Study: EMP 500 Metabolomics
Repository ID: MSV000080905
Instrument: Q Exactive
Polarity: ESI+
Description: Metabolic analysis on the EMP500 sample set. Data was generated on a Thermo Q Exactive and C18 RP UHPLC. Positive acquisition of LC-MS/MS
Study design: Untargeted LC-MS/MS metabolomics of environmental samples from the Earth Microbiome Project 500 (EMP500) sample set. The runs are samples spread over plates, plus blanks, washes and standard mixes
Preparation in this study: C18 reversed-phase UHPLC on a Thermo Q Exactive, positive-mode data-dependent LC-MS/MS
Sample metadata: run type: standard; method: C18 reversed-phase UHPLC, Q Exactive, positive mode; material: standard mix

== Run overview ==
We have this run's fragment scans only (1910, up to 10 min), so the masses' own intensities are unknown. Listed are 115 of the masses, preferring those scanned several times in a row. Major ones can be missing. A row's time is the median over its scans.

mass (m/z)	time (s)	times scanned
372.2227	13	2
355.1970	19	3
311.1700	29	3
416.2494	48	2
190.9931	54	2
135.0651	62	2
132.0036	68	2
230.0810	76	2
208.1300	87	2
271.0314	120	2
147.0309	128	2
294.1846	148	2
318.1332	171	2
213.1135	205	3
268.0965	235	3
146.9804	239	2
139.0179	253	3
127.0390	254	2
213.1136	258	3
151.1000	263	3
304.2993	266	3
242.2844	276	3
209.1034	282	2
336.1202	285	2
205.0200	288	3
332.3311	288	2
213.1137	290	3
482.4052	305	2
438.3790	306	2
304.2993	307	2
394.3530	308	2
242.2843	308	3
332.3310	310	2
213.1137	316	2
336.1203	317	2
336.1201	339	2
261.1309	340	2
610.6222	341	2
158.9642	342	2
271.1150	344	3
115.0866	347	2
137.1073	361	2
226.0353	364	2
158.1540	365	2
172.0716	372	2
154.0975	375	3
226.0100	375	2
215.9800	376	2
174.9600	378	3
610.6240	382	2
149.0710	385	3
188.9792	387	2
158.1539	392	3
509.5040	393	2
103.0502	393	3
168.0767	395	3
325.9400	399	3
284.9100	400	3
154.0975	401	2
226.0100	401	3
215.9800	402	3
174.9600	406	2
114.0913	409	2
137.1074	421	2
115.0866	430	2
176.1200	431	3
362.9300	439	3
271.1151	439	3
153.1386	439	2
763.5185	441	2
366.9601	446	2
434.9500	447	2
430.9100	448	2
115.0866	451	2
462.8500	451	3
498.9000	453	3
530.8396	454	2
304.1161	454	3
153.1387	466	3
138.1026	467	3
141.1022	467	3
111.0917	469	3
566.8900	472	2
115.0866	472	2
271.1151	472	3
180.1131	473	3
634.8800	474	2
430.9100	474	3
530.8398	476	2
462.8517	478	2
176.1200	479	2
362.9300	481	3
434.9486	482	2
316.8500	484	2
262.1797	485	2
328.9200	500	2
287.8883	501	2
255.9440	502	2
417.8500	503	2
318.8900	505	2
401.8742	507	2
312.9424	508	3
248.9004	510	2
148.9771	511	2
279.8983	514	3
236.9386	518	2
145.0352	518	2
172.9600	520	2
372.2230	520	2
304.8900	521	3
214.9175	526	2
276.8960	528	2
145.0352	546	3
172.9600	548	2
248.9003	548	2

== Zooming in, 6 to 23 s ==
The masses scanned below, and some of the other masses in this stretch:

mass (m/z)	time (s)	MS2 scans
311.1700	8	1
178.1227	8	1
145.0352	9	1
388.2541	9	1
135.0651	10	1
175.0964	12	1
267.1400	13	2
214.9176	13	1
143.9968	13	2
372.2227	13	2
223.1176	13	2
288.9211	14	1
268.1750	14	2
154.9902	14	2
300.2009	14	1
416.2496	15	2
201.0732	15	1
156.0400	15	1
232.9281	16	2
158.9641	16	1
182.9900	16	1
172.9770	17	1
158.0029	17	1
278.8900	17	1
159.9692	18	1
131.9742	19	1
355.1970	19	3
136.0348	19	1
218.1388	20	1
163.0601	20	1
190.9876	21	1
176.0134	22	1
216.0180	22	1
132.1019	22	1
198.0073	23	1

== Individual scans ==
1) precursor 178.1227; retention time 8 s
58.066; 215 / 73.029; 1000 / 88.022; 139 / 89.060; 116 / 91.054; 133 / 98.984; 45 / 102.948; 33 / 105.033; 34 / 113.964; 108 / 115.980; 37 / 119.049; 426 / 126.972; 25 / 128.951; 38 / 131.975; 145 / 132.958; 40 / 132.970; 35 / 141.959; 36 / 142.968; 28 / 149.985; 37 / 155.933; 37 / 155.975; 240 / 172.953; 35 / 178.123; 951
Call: The ion is C11H16NO+. Much of the strong signal is not assigned to this ion.

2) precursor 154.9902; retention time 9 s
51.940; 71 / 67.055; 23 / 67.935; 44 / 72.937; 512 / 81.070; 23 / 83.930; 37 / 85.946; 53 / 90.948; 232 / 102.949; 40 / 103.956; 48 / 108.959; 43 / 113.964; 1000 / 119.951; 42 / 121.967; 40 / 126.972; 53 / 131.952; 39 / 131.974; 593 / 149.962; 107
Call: Reads as inorganic or metal-containing ion.

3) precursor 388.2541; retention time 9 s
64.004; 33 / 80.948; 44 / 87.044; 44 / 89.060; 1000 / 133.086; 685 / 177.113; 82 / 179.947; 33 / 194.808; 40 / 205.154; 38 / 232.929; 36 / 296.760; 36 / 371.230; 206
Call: [M+NH4]+ of C16H34O9, probably Octaethylene glycol, OCCOCCOCCOCCOCCOCCOCCOCCO.
Peak formulas, by exact mass:
87.044 C4H7O2+
89.060 C4H9O2+ from *CCOCCO
133.086 C6H13O3+ from *CCOCCOCCO
177.113 C8H17O4+ from *CCOCCOCCOCCO
Ranked candidates for C16H34O9 [M+NH4]+:
Octaethylene glycol, OCCOCCOCCOCCOCCOCCOCCOCCO, p=0.89
other, p=0.11

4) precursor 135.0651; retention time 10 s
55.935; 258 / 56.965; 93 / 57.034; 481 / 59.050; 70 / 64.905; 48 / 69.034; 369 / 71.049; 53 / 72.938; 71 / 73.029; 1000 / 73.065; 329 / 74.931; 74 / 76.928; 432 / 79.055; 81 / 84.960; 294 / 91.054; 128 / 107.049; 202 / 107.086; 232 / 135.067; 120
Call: C5H11O4+; most likely C5H10O4 as [M+H]+. No structure assigned.
Peak formulas, by exact mass:
57.034 C3H5O+
59.050 C3H7O+
69.034 C4H5O+
71.049 C4H7O+
73.029 C3H5O2+
73.065 C4H9O+
135.067 C5H11O4+ precursor
Ranked candidates for C5H10O4 [M+H]+:
2,5-Anhydro-xylitol, OCC1OCC(O)C1O, p=0.13
oxane-3,4,5-triol, OC1COCC(O)C1O, p=0.11
1-(oxiran-2-yl)propane-1,2,3-triol, OCC(O)C(O)C1CO1, p=0.04
other, p=0.72

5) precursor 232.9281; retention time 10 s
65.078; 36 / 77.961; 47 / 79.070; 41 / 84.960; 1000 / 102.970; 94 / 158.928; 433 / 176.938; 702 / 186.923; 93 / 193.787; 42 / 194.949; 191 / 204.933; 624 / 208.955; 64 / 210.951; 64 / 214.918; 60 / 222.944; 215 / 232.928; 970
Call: Reads as inorganic or metal-containing ion.

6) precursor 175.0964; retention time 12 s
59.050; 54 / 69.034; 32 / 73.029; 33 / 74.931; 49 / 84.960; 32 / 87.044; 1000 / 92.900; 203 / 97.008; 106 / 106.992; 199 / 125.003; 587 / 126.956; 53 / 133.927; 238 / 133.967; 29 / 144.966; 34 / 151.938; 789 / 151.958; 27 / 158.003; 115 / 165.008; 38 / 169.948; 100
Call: The ion is C8H15O4+. A better scan would help confirm this. Much of the strong signal is not assigned to this ion.

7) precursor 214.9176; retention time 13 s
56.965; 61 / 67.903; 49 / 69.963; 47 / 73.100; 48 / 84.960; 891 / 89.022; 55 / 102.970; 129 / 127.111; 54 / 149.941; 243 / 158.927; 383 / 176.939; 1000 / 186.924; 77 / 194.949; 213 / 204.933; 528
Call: Reads as inorganic or metal-containing ion.

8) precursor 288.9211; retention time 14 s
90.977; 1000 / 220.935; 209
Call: Reads as inorganic or metal-containing ion. A better scan would help confirm this.

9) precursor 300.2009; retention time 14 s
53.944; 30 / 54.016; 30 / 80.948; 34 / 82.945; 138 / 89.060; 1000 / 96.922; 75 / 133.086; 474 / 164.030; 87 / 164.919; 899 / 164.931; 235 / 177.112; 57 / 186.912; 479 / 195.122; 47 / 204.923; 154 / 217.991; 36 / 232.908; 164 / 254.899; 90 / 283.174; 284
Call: The ion is C12H30NO7+. This ion alone may not settle the call. Much of the strong signal is not assigned to this ion.

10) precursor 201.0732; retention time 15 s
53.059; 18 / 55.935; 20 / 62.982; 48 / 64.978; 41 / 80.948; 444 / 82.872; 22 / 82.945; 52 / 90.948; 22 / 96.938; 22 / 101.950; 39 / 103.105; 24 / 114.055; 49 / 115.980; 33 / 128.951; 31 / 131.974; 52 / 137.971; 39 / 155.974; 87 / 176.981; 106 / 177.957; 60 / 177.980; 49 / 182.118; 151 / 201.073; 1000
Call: Reads as inorganic or metal-containing ion. A better scan would help confirm this.

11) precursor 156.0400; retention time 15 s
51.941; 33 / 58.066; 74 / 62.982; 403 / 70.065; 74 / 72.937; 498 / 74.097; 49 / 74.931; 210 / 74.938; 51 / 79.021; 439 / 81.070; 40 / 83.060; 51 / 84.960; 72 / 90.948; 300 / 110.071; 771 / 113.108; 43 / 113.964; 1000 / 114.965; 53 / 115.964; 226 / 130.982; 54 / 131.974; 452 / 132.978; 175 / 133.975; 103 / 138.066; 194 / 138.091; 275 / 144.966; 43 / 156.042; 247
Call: Tentative composition C5H6N3O3+. This ion alone may not settle the call. Much of the strong signal is not assigned to this ion.

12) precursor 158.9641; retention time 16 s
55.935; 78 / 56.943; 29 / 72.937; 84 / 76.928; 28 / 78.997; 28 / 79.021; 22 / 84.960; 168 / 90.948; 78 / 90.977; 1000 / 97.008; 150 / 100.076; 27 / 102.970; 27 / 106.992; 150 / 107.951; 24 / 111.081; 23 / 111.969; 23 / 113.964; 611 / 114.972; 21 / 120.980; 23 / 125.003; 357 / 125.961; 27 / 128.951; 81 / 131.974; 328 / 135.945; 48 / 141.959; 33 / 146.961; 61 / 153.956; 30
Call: Reads as salt cluster ion. A better scan would help confirm this.

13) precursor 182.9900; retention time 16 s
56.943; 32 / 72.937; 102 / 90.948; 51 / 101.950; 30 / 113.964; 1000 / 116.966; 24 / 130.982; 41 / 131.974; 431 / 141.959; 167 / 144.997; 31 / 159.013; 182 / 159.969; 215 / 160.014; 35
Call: Reads as inorganic or metal-containing ion.

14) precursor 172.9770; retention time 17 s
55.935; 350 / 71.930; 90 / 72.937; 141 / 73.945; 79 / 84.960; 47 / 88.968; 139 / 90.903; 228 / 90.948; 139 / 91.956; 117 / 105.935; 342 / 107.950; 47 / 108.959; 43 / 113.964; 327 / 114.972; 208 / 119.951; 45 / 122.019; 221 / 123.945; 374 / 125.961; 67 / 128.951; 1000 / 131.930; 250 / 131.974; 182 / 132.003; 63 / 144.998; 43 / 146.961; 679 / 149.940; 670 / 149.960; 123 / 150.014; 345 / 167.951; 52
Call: Reads as inorganic or metal-containing ion.

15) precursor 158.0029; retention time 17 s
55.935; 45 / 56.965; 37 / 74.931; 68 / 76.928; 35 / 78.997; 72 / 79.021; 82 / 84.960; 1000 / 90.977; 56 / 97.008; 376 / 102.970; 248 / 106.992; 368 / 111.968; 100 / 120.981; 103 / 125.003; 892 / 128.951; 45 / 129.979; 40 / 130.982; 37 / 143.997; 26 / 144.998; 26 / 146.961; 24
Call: Likely calcium adduct ion: CaC6H4N3+.

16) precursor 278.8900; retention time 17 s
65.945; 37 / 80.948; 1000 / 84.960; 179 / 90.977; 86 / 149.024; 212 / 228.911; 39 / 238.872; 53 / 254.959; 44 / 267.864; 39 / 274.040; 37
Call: Reads as inorganic or metal-containing ion.

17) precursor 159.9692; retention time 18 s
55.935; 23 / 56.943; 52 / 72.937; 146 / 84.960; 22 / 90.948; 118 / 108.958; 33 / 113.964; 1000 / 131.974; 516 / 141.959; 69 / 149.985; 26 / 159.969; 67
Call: Reads as inorganic or metal-containing ion.

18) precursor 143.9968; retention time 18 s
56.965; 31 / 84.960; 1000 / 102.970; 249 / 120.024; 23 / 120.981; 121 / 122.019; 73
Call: Reads as inorganic or metal-containing ion.

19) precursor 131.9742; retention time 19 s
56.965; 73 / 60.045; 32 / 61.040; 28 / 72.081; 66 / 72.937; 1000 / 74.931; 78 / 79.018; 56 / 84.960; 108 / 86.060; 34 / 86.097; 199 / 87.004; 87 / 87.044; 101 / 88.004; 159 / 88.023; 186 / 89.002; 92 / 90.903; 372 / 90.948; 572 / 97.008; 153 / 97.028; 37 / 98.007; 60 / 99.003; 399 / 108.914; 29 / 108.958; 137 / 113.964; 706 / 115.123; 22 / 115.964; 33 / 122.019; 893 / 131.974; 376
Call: Reads as inorganic or metal-containing ion.

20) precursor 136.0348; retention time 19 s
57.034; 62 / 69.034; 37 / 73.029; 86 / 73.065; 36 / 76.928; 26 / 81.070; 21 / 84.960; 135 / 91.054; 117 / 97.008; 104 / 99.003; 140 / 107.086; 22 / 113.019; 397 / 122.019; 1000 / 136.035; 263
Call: By mass alone: 91.054 C7H7+. No formula scored well. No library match.

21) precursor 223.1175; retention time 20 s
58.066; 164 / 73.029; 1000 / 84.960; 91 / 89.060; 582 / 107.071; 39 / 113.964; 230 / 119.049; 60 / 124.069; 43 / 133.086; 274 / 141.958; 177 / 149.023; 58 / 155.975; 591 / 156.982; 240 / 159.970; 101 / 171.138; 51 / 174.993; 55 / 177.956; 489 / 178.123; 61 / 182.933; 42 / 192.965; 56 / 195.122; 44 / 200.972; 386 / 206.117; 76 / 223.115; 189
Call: C9H19O6+; most likely C9H18O6 as [M+H]+. No structure assigned.

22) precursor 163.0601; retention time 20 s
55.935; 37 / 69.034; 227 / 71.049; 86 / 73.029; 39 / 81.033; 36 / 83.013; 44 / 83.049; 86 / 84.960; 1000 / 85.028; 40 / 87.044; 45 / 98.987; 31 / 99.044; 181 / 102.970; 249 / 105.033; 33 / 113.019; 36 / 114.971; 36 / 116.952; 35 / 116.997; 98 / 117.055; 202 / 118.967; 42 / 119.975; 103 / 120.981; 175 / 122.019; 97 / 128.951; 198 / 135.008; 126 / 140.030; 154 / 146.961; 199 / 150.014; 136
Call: The ion is C6H11O5+. A better scan would help confirm this. Much of the strong signal is not assigned to this ion.

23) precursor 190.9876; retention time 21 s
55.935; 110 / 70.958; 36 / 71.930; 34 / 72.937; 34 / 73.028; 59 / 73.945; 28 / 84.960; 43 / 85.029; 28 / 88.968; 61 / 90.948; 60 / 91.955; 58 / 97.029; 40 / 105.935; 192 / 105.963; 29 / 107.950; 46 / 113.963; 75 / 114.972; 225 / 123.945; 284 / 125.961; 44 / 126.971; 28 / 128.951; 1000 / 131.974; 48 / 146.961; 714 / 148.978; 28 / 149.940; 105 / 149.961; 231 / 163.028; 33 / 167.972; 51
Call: Reads as inorganic or metal-containing ion.

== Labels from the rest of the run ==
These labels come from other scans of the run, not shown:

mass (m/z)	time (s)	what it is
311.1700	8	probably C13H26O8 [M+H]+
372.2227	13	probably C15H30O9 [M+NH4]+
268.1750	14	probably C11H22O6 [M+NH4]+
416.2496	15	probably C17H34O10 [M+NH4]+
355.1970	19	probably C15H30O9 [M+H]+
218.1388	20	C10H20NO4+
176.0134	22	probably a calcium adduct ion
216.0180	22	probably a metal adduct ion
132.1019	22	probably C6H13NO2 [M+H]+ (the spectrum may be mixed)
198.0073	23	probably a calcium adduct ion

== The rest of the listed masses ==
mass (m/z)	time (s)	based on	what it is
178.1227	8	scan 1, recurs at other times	probably C11H16NO+ (the spectrum may be mixed) (perhaps background, or a peak's tail)
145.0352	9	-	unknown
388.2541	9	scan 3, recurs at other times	likely Octaethylene glycol, C16H34O9 [M+NH4]+, usually a lab contaminant (perhaps background, or a peak's tail)
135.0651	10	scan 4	probably C5H10O4 [M+H]+
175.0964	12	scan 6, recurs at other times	probably C8H15O4+ (the spectrum may be mixed) (perhaps background, or a peak's tail)
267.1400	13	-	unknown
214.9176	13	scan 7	probably an inorganic or metal-containing ion
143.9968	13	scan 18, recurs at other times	probably an inorganic or metal-containing ion (perhaps background, or a peak's tail)
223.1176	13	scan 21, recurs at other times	probably C9H18O6 [M+H]+ (perhaps background, or a peak's tail)
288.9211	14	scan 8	probably an inorganic or metal-containing ion
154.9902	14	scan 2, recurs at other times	probably an inorganic or metal-containing ion (perhaps background, or a peak's tail)
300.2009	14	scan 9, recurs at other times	probably C12H30NO7+ (the spectrum may be mixed) (perhaps background, or a peak's tail)
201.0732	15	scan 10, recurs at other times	probably an inorganic or metal-containing ion (perhaps background, or a peak's tail)
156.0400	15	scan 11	tentatively C5H6N3O3+ (the spectrum may be mixed)
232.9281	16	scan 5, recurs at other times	probably an inorganic or metal-containing ion (perhaps background, or a peak's tail)
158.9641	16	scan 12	probably a salt cluster ion
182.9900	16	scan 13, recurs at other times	probably an inorganic or metal-containing ion (perhaps background, or a peak's tail)
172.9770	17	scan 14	probably an inorganic or metal-containing ion
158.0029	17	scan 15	probably a calcium adduct ion
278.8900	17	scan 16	probably an inorganic or metal-containing ion
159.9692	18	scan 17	probably an inorganic or metal-containing ion
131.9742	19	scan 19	probably an inorganic or metal-containing ion
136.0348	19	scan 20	unknown
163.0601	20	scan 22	probably C6H11O5+ (the spectrum may be mixed)
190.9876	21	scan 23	probably an inorganic or metal-containing ion